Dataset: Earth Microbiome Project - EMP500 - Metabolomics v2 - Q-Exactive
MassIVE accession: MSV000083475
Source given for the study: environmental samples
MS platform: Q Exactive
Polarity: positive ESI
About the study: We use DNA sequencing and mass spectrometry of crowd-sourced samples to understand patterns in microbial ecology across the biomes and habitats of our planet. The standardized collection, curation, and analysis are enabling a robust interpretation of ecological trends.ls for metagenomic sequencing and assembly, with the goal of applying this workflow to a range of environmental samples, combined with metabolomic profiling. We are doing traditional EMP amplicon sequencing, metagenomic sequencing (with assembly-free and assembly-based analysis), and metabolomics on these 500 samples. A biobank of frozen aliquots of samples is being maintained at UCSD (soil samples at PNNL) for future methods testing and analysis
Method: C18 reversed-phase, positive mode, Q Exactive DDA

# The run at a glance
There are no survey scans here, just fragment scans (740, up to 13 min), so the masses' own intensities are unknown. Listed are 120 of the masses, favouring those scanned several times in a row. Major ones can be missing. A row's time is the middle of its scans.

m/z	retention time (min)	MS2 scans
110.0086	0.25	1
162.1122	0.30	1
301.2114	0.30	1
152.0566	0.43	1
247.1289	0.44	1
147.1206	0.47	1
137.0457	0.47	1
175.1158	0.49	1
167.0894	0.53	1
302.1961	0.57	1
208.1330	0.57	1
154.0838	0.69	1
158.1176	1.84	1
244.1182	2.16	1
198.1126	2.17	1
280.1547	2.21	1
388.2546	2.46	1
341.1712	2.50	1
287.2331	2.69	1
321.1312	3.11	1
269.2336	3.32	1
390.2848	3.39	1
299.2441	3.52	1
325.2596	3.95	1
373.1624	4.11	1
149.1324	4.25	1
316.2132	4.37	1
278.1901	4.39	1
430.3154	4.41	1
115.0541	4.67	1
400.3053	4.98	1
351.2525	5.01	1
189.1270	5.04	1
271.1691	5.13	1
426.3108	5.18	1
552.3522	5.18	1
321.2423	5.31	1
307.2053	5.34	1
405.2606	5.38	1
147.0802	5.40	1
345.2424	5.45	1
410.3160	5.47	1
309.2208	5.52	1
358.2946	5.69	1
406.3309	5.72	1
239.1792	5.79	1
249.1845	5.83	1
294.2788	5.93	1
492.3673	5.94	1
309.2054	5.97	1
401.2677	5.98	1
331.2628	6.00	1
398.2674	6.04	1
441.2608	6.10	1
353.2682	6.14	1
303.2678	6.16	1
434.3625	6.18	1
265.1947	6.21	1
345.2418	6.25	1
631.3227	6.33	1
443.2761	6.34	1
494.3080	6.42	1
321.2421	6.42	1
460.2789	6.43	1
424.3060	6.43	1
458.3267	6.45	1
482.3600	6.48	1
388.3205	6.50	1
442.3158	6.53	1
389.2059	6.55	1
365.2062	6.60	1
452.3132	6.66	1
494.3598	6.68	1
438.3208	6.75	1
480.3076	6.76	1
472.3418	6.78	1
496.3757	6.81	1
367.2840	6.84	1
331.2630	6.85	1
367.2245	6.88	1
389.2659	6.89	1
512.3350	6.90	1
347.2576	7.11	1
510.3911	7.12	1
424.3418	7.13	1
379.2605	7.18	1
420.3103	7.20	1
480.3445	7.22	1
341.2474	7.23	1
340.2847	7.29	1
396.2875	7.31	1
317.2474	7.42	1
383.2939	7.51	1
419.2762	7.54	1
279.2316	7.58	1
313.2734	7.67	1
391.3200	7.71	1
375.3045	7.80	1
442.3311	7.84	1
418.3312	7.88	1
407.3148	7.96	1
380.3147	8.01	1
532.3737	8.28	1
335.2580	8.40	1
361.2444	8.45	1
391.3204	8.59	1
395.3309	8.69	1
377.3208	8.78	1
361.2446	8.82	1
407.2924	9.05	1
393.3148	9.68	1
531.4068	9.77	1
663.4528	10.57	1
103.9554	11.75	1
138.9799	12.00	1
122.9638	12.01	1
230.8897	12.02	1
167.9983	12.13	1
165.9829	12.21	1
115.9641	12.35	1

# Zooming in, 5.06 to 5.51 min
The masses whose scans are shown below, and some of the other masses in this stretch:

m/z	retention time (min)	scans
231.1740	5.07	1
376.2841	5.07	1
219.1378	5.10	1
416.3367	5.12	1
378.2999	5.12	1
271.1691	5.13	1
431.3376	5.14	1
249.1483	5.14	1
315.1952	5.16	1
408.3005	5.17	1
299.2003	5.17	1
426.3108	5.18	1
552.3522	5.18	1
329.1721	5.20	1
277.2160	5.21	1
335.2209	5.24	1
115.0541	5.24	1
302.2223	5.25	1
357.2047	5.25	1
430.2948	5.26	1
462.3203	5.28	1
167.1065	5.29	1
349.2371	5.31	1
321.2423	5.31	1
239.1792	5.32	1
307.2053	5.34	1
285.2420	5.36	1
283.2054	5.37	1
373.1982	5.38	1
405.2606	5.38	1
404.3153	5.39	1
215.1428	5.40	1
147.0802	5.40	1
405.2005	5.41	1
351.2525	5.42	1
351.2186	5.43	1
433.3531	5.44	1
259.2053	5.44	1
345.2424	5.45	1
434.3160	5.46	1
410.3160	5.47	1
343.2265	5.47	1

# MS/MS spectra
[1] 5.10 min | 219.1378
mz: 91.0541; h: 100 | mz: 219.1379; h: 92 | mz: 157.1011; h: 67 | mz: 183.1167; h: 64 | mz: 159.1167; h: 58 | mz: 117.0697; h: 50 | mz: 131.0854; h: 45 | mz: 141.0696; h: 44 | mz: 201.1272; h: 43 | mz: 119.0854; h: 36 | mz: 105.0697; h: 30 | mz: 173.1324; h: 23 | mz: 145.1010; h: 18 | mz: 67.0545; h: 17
Ion formula C14H19O2+; adduct and structure open.
Annotated peaks: 219.1379: C14H19O2+ precursor; 201.1272: C14H17O+ (loss of H2O); 183.1167: C14H15+ (loss of 2 H2O); 173.1324: C13H17+ (loss of CH2O2); 159.1167: C12H15+ (loss of C2H4O2); 157.1011: C12H13+ (loss of C2H6O2); 145.1010: C11H13+ (loss of C3H6O2); 141.0696: C11H9+; 131.0854: C10H11+ (loss of C4H8O2); 119.0854: C9H11+ (loss of C5H8O2); 117.0697: C9H9+ (loss of C5H10O2); 105.0697: C8H9+ (loss of C6H10O2); 91.0541: C7H7+ (loss of C7H12O2); 67.0545: C5H7+ (loss of C9H12O2)

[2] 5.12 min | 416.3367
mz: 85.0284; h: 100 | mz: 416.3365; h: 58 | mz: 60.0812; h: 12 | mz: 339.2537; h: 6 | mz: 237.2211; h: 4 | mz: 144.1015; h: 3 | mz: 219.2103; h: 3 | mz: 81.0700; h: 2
Fragments are those of a acylcarnitine. Mass fits CAR 16:0;O, C23H45NO5, as [M+H]+. The places of the oxygens and of any double bond are not determined.
Annotated peaks: 416.3365: C23H46NO5+ precursor; 339.2537: C20H35O4+; 85.0284: C4H5O2+; 60.0812: C3H10N+

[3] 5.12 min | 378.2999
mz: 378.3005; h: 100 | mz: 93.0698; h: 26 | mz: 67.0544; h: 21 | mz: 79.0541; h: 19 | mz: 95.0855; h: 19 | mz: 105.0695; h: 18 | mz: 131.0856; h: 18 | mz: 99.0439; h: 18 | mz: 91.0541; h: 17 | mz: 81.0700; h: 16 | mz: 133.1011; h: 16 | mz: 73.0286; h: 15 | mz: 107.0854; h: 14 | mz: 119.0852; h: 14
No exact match. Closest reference: rosiptor, C=C1CCC2C(CN)C(C3(C)CCC(O)CC3CO)CCC12C ([M+H]+ 322.2741), shifted by +56.0262 (+C3H4O). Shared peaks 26, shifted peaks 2. Ion C23H40NO3+, neutral C23H39NO3. The scaffold is a hypothesis.
Annotated peaks: 378.3005: C23H40NO3+ precursor; 133.1011: C10H13+; 131.0856: C10H11+; 119.0852: C9H11+; 107.0854: C8H11+; 105.0695: C8H9+; 99.0439: C5H7O2+; 95.0855: C7H11+; 93.0698: C7H9+; 91.0541: C7H7+; 81.0700: C6H9+; 79.0541: C6H7+; 67.0544: C5H7+

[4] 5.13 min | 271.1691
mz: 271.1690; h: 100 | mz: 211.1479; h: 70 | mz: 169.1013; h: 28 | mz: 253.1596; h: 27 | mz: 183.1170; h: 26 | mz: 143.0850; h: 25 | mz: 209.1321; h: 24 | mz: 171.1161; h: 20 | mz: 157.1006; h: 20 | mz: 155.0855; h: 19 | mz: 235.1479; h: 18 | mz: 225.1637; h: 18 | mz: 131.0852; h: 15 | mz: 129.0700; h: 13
Ion formula C18H23O2+; adduct and structure open.
Annotated peaks: 271.1690: C18H23O2+ precursor; 235.1479: C18H19+ (loss of 2 H2O); 225.1637: C17H21+ (loss of CH2O2); 211.1479: C16H19+ (loss of C2H4O2); 209.1321: C16H17+ (loss of C2H6O2); 183.1170: C14H15+ (loss of C4H8O2); 171.1161: C13H15+ (loss of C5H8O2); 169.1013: C13H13+ (loss of C5H10O2); 157.1006: C12H13+ (loss of C6H10O2); 155.0855: C12H11+ (loss of C6H12O2); 143.0850: C11H11+ (loss of C7H12O2); 131.0852: C10H11+ (loss of C8H12O2); 129.0700: C10H9+ (loss of C8H14O2)

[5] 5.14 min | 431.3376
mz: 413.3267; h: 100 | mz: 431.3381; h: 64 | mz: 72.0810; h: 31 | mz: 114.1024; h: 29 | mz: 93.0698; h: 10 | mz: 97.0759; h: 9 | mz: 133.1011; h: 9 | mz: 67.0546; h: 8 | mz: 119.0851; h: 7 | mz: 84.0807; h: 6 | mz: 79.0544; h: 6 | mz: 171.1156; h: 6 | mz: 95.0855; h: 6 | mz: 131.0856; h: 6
C25H43N4O2+; most likely C25H42N4O2 as [M+H]+. No structure assigned.
Annotated peaks: 431.3381: C25H43N4O2+ precursor; 413.3267: C25H41N4O+ (loss of H2O); 133.1011: C10H13+; 131.0856: C10H11+; 119.0851: C9H11+; 114.1024: C5H12N3+; 97.0759: C5H9N2+; 95.0855: C7H11+; 93.0698: C7H9+; 84.0807: C5H10N+; 79.0544: C6H7+; 72.0810: C4H10N+; 67.0546: C5H7+

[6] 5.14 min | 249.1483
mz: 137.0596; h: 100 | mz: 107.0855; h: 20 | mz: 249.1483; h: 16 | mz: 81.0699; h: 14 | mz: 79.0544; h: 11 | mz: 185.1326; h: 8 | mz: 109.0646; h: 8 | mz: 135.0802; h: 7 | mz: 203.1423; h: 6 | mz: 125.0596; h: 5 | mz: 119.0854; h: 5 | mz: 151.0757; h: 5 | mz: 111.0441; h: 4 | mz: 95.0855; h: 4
C15H21O3+; most likely C15H20O3 as [M+H]+. No structure assigned.
Annotated peaks: 249.1483: C15H21O3+ precursor; 203.1423: C14H19O+ (loss of CH2O2); 185.1326: C14H17+ (loss of CH2O2 + H2O); 151.0757: C9H11O2+ (loss of C6H10O); 137.0596: C8H9O2+ (loss of C7H12O); 135.0802: C9H11O+ (loss of C6H10O2); 125.0596: C7H9O2+ (loss of C8H12O); 119.0854: C9H11+ (loss of C6H10O3); 111.0441: C6H7O2+ (loss of C9H14O); 109.0646: C7H9O+ (loss of C8H12O2); 107.0855: C8H11+ (loss of C7H10O3); 81.0699: C6H9+ (loss of C9H12O3); 79.0544: C6H7+ (loss of C9H14O3)

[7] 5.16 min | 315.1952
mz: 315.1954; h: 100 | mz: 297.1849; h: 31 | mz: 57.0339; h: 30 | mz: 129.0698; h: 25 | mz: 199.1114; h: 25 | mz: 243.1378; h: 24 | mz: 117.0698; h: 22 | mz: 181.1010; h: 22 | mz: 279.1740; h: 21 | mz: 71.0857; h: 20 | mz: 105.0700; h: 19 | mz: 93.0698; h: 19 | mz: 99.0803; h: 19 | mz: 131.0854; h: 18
Ion formula C20H27O3+; adduct and structure open.
Annotated peaks: 315.1954: C20H27O3+ precursor; 297.1849: C20H25O2+ (loss of H2O); 279.1740: C20H23O+ (loss of 2 H2O); 243.1378: C16H19O2+ (loss of C4H8O); 199.1114: C14H15O+ (loss of C6H12O2); 181.1010: C14H13+ (loss of C6H14O3); 131.0854: C10H11+ (loss of C10H16O3); 129.0698: C10H9+ (loss of C10H18O3); 117.0698: C9H9+ (loss of C11H18O3); 105.0700: C8H9+; 99.0803: C6H11O+; 93.0698: C7H9+; 71.0857: C5H11+; 57.0339: C3H5O+

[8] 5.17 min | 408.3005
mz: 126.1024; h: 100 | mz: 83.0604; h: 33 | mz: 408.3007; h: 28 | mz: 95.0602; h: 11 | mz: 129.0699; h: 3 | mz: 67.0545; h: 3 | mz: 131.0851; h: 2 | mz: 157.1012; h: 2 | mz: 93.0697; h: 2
Ranked ion formulas (unconfirmed): C26H38N3O+ 0.64. Top candidate: [M+H]+ of C26H37N3O. Under C26H38N3O+: assigned ions: 126.1024 C6H12N3+, 95.0602 C5H7N2+, 83.0604 C4H7N2+.

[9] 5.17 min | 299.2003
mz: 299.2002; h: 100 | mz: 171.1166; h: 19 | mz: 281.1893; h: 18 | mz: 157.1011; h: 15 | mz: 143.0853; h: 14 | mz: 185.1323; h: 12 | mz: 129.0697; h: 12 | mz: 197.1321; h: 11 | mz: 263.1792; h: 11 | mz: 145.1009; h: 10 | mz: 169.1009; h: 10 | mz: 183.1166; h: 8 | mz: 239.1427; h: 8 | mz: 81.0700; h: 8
Ion formula C20H27O2+; adduct and structure open.
Annotated peaks: 299.2002: C20H27O2+ precursor; 281.1893: C20H25O+ (loss of H2O); 263.1792: C20H23+ (loss of 2 H2O); 239.1427: C17H19O+ (loss of C3H8O); 197.1321: C15H17+ (loss of C5H10O2); 185.1323: C14H17+ (loss of C6H10O2); 183.1166: C14H15+ (loss of C6H12O2); 171.1166: C13H15+ (loss of C7H12O2); 169.1009: C13H13+ (loss of C7H14O2); 157.1011: C12H13+ (loss of C8H14O2); 145.1009: C11H13+ (loss of C9H14O2); 143.0853: C11H11+ (loss of C9H16O2); 129.0697: C10H9+ (loss of C10H18O2); 81.0700: C6H9+

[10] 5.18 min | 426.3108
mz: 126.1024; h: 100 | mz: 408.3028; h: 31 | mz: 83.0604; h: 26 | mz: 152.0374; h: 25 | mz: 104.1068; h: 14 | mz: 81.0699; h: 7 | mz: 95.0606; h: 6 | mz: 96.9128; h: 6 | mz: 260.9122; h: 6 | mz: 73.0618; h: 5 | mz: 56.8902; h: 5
Low-mass fragments fit 126.1024 C6H12N3+, 104.1068 C5H14NO+, 95.0606 C5H7N2+, 83.0604 C4H7N2+, 81.0699 C6H9+.

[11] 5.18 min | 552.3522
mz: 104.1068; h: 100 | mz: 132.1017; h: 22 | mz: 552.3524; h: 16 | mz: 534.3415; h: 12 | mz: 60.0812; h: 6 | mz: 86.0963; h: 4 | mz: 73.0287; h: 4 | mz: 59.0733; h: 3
Formula only (level 4): ion C30H50NO8+; adduct uncertain.
Annotated peaks: 552.3524: C30H50NO8+ precursor; 534.3415: C30H48NO7+ (loss of H2O); 132.1017: C6H14NO2+; 104.1068: C5H14NO+; 60.0812: C3H10N+

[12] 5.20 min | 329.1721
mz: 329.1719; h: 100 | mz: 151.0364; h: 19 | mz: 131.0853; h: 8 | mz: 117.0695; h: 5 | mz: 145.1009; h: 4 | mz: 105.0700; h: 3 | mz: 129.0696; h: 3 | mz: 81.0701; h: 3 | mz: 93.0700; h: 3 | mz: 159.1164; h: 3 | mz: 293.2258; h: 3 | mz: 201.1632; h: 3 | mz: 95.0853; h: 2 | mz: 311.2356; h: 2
C18H26NaO4+; most likely C18H26O4 as [M+Na]+. No structure assigned.
Annotated peaks: 329.1719: C18H26NaO4+ precursor; 201.1632: C15H21+ (loss of C3H5NaO4); 159.1164: C12H15+ (loss of C6H11NaO4); 151.0364: C6H8NaO3+ (loss of C12H18O); 145.1009: C11H13+ (loss of C7H13NaO4); 131.0853: C10H11+ (loss of C8H15NaO4); 129.0696: C10H9+; 117.0695: C9H9+; 105.0700: C8H9+; 95.0853: C7H11+; 93.0700: C7H9+; 81.0701: C6H9+

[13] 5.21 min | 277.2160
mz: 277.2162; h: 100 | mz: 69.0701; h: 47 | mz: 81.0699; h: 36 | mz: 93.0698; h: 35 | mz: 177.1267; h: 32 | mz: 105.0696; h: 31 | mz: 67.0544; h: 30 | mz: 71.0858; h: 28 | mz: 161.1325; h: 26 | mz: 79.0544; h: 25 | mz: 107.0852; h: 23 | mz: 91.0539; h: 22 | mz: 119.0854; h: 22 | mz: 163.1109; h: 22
Ion formula C18H29O2+; adduct and structure open.
Annotated peaks: 277.2162: C18H29O2+ precursor; 177.1267: C12H17O+ (loss of C6H12O); 163.1109: C11H15O+ (loss of C7H14O); 161.1325: C12H17+ (loss of C6H12O2); 119.0854: C9H11+ (loss of C9H18O2); 107.0852: C8H11+ (loss of C10H18O2); 105.0696: C8H9+ (loss of C10H20O2); 93.0698: C7H9+ (loss of C11H20O2); 91.0539: C7H7+ (loss of C11H22O2); 81.0699: C6H9+ (loss of C12H20O2); 79.0544: C6H7+ (loss of C12H22O2); 71.0858: C5H11+; 69.0701: C5H9+; 67.0544: C5H7+

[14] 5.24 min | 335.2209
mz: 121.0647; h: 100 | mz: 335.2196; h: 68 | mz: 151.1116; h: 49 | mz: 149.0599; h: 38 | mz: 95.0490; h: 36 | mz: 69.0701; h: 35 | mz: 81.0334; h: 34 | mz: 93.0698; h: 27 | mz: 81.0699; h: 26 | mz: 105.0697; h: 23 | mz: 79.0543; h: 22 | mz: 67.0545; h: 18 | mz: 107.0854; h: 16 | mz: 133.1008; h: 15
Ion formula C20H31O4+; adduct and structure open.
Annotated peaks: 335.2196: C20H31O4+ precursor; 151.1116: C10H15O+ (loss of C10H16O3); 149.0599: C9H9O2+ (loss of C11H22O2); 133.1008: C10H13+; 121.0647: C8H9O+; 107.0854: C8H11+; 105.0697: C8H9+; 95.0490: C6H7O+; 93.0698: C7H9+; 81.0699: C6H9+; 81.0334: C5H5O+; 79.0543: C6H7+; 69.0701: C5H9+; 67.0545: C5H7+

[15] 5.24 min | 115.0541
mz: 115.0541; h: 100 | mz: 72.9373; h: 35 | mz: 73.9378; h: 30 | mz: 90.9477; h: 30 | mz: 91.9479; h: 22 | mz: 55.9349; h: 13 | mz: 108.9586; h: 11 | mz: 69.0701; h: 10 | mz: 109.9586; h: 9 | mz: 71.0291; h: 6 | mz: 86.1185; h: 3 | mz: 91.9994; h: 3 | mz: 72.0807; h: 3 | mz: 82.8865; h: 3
Best ion formula, uncertain: C9H7+. This ion alone may not settle the call. Much of the strong signal is not assigned to this ion.

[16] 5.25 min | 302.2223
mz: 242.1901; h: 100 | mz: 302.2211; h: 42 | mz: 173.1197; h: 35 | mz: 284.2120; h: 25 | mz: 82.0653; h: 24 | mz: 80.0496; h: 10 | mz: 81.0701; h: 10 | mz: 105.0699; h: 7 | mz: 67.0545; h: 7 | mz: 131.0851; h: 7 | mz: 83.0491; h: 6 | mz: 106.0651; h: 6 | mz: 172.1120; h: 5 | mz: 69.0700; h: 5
C18H28N3O+; most likely C18H27N3O as [M+H]+. No structure assigned.
Annotated peaks: 302.2211: C18H28N3O+ precursor; 284.2120: C18H26N3+ (loss of H2O); 242.1901: C17H24N+ (loss of CH4N2O); 173.1197: C12H15N+•; 172.1120: C12H14N+ (loss of C6H14N2O); 131.0851: C10H11+ (loss of C8H17N3O); 106.0651: C7H8N+ (loss of C11H20N2O); 105.0699: C8H9+ (loss of C10H19N3O); 83.0491: C5H7O+; 82.0653: C5H8N+; 81.0701: C6H9+; 80.0496: C5H6N+; 69.0700: C5H9+; 67.0545: C5H7+

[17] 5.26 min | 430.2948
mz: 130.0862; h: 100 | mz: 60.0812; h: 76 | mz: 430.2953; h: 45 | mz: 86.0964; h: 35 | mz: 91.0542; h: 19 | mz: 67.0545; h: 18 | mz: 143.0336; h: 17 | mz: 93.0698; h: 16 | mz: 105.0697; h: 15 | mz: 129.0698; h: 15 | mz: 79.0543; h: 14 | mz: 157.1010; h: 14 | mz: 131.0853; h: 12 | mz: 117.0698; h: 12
Best ion formula, uncertain: C26H40NO4+.
Annotated peaks: 430.2953: C26H40NO4+ precursor; 157.1010: C12H13+; 143.0336: C6H7O4+; 131.0853: C10H11+; 130.0862: C6H12NO2+; 129.0698: C10H9+; 117.0698: C9H9+; 105.0697: C8H9+; 93.0698: C7H9+; 91.0542: C7H7+; 86.0964: C5H12N+; 79.0543: C6H7+; 67.0545: C5H7+; 60.0812: C3H10N+

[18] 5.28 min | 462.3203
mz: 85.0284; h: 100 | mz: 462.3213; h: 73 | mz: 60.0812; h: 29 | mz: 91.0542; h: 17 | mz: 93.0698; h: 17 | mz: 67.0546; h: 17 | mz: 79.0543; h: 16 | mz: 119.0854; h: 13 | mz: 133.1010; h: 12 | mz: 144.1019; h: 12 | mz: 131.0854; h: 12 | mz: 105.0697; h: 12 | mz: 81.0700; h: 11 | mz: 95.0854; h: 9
Ion formula C27H44NO5+; adduct and structure open.
Annotated peaks: 462.3213: C27H44NO5+ precursor; 144.1019: C7H14NO2+; 133.1010: C10H13+; 131.0854: C10H11+; 119.0854: C9H11+; 105.0697: C8H9+; 95.0854: C7H11+; 93.0698: C7H9+; 91.0542: C7H7+; 85.0284: C4H5O2+; 81.0700: C6H9+; 79.0543: C6H7+; 67.0546: C5H7+; 60.0812: C3H10N+

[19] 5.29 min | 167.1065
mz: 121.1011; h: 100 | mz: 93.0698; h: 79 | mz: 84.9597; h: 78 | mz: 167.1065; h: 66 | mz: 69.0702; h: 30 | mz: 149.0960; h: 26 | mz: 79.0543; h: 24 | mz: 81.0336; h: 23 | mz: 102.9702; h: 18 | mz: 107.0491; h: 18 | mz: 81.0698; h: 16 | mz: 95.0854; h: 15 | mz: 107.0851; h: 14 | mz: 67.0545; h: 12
Ion formula C10H15O2+; adduct and structure open.
Annotated peaks: 167.1065: C10H15O2+ precursor; 149.0960: C10H13O+ (loss of H2O); 121.1011: C9H13+ (loss of CH2O2); 107.0851: C8H11+ (loss of C2H4O2); 107.0491: C7H7O+ (loss of C3H8O); 95.0854: C7H11+ (loss of C3H4O2); 93.0698: C7H9+ (loss of C3H6O2); 81.0698: C6H9+ (loss of C4H6O2); 81.0336: C5H5O+ (loss of C5H10O); 79.0543: C6H7+ (loss of C4H8O2); 69.0702: C5H9+ (loss of C5H6O2); 67.0545: C5H7+ (loss of C5H8O2)

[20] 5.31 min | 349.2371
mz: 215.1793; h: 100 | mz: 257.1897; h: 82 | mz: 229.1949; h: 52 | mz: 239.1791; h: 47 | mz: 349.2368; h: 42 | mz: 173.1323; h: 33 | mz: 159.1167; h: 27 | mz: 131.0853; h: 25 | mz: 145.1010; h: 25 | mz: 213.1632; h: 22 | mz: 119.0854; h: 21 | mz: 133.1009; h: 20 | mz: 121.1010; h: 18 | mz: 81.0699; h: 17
Ion formula C21H33O4+; adduct and structure open.
Annotated peaks: 349.2368: C21H33O4+ precursor; 257.1897: C18H25O+ (loss of C3H8O3); 239.1791: C18H23+; 229.1949: C17H25+ (loss of C4H8O4); 215.1793: C16H23+ (loss of C5H10O4); 213.1632: C16H21+ (loss of C5H12O4); 173.1323: C13H17+ (loss of C8H16O4); 159.1167: C12H15+ (loss of C9H18O4); 145.1010: C11H13+; 133.1009: C10H13+; 131.0853: C10H11+; 121.1010: C9H13+; 119.0854: C9H11+; 81.0699: C6H9+

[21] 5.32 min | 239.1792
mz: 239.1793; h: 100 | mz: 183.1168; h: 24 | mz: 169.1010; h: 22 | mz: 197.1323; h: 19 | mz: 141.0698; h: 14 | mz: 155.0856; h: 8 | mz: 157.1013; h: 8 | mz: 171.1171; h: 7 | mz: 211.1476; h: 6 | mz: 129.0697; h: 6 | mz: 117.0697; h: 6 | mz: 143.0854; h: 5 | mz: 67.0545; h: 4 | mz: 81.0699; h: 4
Ion formula C18H23+; adduct and structure open.
Annotated peaks: 239.1793: C18H23+ precursor; 211.1476: C16H19+ (loss of C2H4); 197.1323: C15H17+ (loss of C3H6); 183.1168: C14H15+ (loss of C4H8); 171.1171: C13H15+ (loss of C5H8); 169.1010: C13H13+ (loss of C5H10); 157.1013: C12H13+ (loss of C6H10); 155.0856: C12H11+ (loss of C6H12); 143.0854: C11H11+ (loss of C7H12); 141.0698: C11H9+ (loss of C7H14); 129.0697: C10H9+ (loss of C8H14); 117.0697: C9H9+ (loss of C9H14); 81.0699: C6H9+ (loss of C12H14); 67.0545: C5H7+ (loss of C13H16)

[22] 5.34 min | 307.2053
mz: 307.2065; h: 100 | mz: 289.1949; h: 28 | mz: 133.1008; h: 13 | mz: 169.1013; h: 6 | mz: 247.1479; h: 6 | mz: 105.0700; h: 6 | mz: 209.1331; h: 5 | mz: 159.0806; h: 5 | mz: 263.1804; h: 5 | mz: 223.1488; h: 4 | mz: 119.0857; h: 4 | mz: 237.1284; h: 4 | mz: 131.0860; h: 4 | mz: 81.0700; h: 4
Ion formula C22H27O+; adduct and structure open.
Annotated peaks: 307.2065: C22H27O+ precursor; 289.1949: C22H25+ (loss of H2O); 247.1479: C19H19+ (loss of C3H8O); 223.1488: C17H19+ (loss of C5H8O); 209.1331: C16H17+ (loss of C6H10O); 169.1013: C13H13+ (loss of C9H14O); 159.0806: C11H11O+ (loss of C11H16); 133.1008: C10H13+ (loss of C12H14O); 131.0860: C10H11+ (loss of C12H16O); 119.0857: C9H11+ (loss of C13H16O); 105.0700: C8H9+; 81.0700: C6H9+

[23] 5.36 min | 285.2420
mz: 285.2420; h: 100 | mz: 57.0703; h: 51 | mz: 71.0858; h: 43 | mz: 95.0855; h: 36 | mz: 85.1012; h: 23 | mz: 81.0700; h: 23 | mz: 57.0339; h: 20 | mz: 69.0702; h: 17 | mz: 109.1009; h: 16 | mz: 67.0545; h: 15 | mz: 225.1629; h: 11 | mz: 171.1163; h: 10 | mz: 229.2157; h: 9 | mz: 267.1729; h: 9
Ion formula C17H33O3+; adduct and structure open.
Annotated peaks: 285.2420: C17H33O3+ precursor; 229.2157: C14H29O2+ (loss of C3H4O); 109.1009: C8H13+ (loss of C9H20O3); 95.0855: C7H11+ (loss of C10H22O3); 85.1012: C6H13+; 81.0700: C6H9+; 71.0858: C5H11+; 69.0702: C5H9+; 67.0545: C5H7+; 57.0703: C4H9+; 57.0339: C3H5O+

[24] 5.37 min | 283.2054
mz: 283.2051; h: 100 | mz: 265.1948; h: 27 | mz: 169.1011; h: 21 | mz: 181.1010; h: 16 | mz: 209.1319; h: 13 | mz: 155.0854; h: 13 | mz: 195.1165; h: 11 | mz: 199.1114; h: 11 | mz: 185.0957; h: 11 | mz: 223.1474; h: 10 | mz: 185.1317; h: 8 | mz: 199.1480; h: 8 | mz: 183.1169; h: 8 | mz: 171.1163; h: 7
Ion formula C20H27O+; adduct and structure open.
Annotated peaks: 283.2051: C20H27O+ precursor; 265.1948: C20H25+ (loss of H2O); 223.1474: C17H19+ (loss of C3H8O); 209.1319: C16H17+ (loss of C4H10O); 199.1480: C15H19+ (loss of C5H8O); 199.1114: C14H15O+ (loss of C6H12); 195.1165: C15H15+ (loss of C5H12O); 185.1317: C14H17+ (loss of C6H10O); 185.0957: C13H13O+ (loss of C7H14); 183.1169: C14H15+ (loss of C6H12O); 181.1010: C14H13+ (loss of C6H14O); 171.1163: C13H15+ (loss of C7H12O); 169.1011: C13H13+ (loss of C7H14O); 155.0854: C12H11+ (loss of C8H16O)

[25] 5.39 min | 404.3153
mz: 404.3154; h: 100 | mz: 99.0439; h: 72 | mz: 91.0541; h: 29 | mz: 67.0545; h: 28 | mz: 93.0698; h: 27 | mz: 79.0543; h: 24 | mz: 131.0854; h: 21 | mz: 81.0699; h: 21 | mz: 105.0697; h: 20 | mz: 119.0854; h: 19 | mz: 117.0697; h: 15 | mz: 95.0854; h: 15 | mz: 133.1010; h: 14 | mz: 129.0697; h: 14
Ion formula C25H42NO3+; adduct and structure open.
Annotated peaks: 404.3154: C25H42NO3+ precursor; 133.1010: C10H13+; 131.0854: C10H11+; 129.0697: C10H9+; 119.0854: C9H11+; 117.0697: C9H9+; 105.0697: C8H9+; 99.0439: C5H7O2+; 95.0854: C7H11+; 93.0698: C7H9+; 91.0541: C7H7+; 81.0699: C6H9+; 79.0543: C6H7+; 67.0545: C5H7+

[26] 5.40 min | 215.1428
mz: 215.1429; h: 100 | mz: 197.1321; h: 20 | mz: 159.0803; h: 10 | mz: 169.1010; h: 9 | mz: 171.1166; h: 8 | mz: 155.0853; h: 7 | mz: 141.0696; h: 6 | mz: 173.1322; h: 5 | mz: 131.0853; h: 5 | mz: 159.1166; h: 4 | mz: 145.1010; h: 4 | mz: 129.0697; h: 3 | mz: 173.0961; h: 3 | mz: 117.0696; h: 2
Ion formula C15H19O+; adduct and structure open.
Annotated peaks: 215.1429: C15H19O+ precursor; 197.1321: C15H17+ (loss of H2O); 173.1322: C13H17+ (loss of C2H2O); 173.0961: C12H13O+ (loss of C3H6); 171.1166: C13H15+ (loss of C2H4O); 169.1010: C13H13+ (loss of C2H6O); 159.1166: C12H15+ (loss of C3H4O); 159.0803: C11H11O+ (loss of C4H8); 155.0853: C12H11+ (loss of C3H8O); 145.1010: C11H13+ (loss of C4H6O); 141.0696: C11H9+ (loss of C4H10O); 131.0853: C10H11+ (loss of C5H8O); 129.0697: C10H9+ (loss of C5H10O); 117.0696: C9H9+ (loss of C6H10O)

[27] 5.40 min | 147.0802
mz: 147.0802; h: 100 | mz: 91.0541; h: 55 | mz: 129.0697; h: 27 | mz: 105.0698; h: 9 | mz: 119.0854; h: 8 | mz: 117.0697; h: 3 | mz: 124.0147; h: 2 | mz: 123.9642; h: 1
Ion formula C10H11O+; adduct and structure open. Likely class: Benzene and substituted derivatives.
Annotated peaks: 147.0802: C10H11O+ precursor; 129.0697: C10H9+ (loss of H2O); 119.0854: C9H11+ (loss of CO); 117.0697: C9H9+ (loss of CH2O); 105.0698: C8H9+ (loss of C2H2O); 91.0541: C7H7+ (loss of C3H4O)

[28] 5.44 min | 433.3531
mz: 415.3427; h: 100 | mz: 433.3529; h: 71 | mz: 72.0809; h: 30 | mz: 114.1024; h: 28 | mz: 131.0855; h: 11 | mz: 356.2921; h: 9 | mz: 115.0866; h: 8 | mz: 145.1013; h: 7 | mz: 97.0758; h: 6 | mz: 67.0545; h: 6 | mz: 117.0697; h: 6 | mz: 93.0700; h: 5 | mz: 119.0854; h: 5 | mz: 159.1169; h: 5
Best ion formula, uncertain: C25H45N4O2+.
Annotated peaks: 433.3529: C25H45N4O2+ precursor; 415.3427: C25H43N4O+ (loss of H2O); 159.1169: C12H15+; 145.1013: C11H13+; 131.0855: C10H11+; 119.0854: C9H11+; 117.0697: C9H9+; 115.0866: C5H11N2O+; 114.1024: C5H12N3+; 97.0758: C5H9N2+; 93.0700: C7H9+; 72.0809: C4H10N+; 67.0545: C5H7+

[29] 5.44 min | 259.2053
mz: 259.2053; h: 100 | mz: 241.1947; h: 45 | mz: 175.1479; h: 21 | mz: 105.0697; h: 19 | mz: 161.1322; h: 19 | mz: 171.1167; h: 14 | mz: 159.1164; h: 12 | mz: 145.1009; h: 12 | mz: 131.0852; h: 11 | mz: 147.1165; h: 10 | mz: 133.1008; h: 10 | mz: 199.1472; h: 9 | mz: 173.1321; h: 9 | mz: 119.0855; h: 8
Ion formula C18H27O+; adduct and structure open. Likely class: Fatty Acyls.
Annotated peaks: 259.2053: C18H27O+ precursor; 241.1947: C18H25+ (loss of H2O); 199.1472: C15H19+ (loss of C3H8O); 175.1479: C13H19+ (loss of C5H8O); 173.1321: C13H17+ (loss of C5H10O); 171.1167: C13H15+ (loss of C5H12O); 161.1322: C12H17+ (loss of C6H10O); 159.1164: C12H15+ (loss of C6H12O); 147.1165: C11H15+ (loss of C7H12O); 145.1009: C11H13+ (loss of C7H14O); 133.1008: C10H13+ (loss of C8H14O); 131.0852: C10H11+ (loss of C8H16O); 119.0855: C9H11+ (loss of C9H16O); 105.0697: C8H9+ (loss of C10H18O)

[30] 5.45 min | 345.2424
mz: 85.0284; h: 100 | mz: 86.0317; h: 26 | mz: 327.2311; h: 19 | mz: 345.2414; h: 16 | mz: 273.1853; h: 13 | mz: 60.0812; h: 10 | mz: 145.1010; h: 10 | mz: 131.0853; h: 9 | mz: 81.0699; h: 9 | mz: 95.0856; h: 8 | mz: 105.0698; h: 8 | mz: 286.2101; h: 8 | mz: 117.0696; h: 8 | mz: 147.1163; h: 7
Ion formula C22H33O3+; adduct and structure open.
Annotated peaks: 345.2414: C22H33O3+ precursor; 327.2311: C22H31O2+ (loss of H2O); 273.1853: C18H25O2+ (loss of C4H8O); 147.1163: C11H15+ (loss of C11H18O3); 145.1010: C11H13+; 131.0853: C10H11+; 117.0696: C9H9+; 105.0698: C8H9+; 95.0856: C7H11+; 85.0284: C4H5O2+; 81.0699: C6H9+

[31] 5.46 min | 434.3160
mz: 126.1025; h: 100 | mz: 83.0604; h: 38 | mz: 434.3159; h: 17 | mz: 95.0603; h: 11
Ion C28H40N3O+; neutral C28H39N3O, RDBE 11; structure open.
Annotated peaks: 434.3159: C28H40N3O+ precursor; 126.1025: C6H12N3+; 95.0603: C5H7N2+; 83.0604: C4H7N2+

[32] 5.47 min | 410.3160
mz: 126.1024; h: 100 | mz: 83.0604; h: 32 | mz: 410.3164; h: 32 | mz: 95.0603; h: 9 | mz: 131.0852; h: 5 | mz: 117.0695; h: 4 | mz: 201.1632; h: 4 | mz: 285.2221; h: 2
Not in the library, but it fragments like *NCCc1ncc[nH]1 with * = one 20:5 acyl chain offset by +14.0157 = +CH2. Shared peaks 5, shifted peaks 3. Likely C26H39N3O, observed as [M+H]+. The formula is firmer than the structure.
Annotated peaks: 410.3164: C26H40N3O+ precursor; 131.0852: C10H11+; 126.1024: C6H12N3+; 117.0695: C9H9+; 95.0603: C5H7N2+; 83.0604: C4H7N2+

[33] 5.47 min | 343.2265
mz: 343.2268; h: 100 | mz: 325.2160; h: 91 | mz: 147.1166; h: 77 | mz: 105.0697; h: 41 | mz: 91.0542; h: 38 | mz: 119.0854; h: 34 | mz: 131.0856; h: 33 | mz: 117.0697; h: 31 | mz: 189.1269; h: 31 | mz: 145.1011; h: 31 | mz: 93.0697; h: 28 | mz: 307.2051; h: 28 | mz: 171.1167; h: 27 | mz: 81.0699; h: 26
Ion formula C22H31O3+; adduct and structure open.
Annotated peaks: 343.2268: C22H31O3+ precursor; 325.2160: C22H29O2+ (loss of H2O); 307.2051: C22H27O+ (loss of 2 H2O); 189.1269: C13H17O+ (loss of C9H14O2); 171.1167: C13H15+ (loss of C9H16O3); 147.1166: C11H15+ (loss of C11H16O3); 145.1011: C11H13+ (loss of C11H18O3); 131.0856: C10H11+; 119.0854: C9H11+; 117.0697: C9H9+; 105.0697: C8H9+; 93.0697: C7H9+; 91.0542: C7H7+; 81.0699: C6H9+

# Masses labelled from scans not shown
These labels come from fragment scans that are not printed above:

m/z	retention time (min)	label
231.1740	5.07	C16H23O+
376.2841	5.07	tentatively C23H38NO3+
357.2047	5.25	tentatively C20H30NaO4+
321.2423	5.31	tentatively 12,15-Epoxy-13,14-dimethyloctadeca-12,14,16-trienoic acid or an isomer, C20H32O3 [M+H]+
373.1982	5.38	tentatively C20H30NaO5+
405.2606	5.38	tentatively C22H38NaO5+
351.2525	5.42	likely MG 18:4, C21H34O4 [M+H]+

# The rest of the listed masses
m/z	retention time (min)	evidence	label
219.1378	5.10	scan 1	C14H19O2+
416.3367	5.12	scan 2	CAR 16:0;O, C23H45NO5 [M+H]+
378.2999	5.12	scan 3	probably C23H39NO3 [M+H]+
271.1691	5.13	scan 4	C18H23O2+
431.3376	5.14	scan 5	probably C25H42N4O2 [M+H]+
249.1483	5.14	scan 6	probably C15H20O3 [M+H]+
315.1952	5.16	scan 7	C20H27O3+
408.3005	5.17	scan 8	unassigned
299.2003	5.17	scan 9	C20H27O2+
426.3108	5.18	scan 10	unassigned
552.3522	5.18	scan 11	C30H50NO8+
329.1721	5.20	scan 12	probably C18H26O4 [M+Na]+
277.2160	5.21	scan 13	C18H29O2+
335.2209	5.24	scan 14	C20H31O4+
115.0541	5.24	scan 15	tentatively C9H7+ (the spectrum may be mixed)
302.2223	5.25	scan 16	probably C18H27N3O [M+H]+
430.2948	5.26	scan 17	tentatively C26H40NO4+
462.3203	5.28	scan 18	C27H44NO5+
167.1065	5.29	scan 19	C10H15O2+
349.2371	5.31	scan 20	C21H33O4+
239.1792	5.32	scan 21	C18H23+
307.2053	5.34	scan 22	C22H27O+
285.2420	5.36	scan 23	C17H33O3+
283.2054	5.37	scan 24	C20H27O+
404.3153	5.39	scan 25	C25H42NO3+
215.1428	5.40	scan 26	C15H19O+
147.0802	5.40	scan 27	C10H11O+
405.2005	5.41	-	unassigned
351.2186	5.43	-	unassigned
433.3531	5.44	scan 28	tentatively C25H45N4O2+
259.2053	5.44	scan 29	C18H27O+
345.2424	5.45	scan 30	C22H33O3+
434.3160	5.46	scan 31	C28H40N3O+
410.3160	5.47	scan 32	probably C26H39N3O [M+H]+
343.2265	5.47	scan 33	C22H31O3+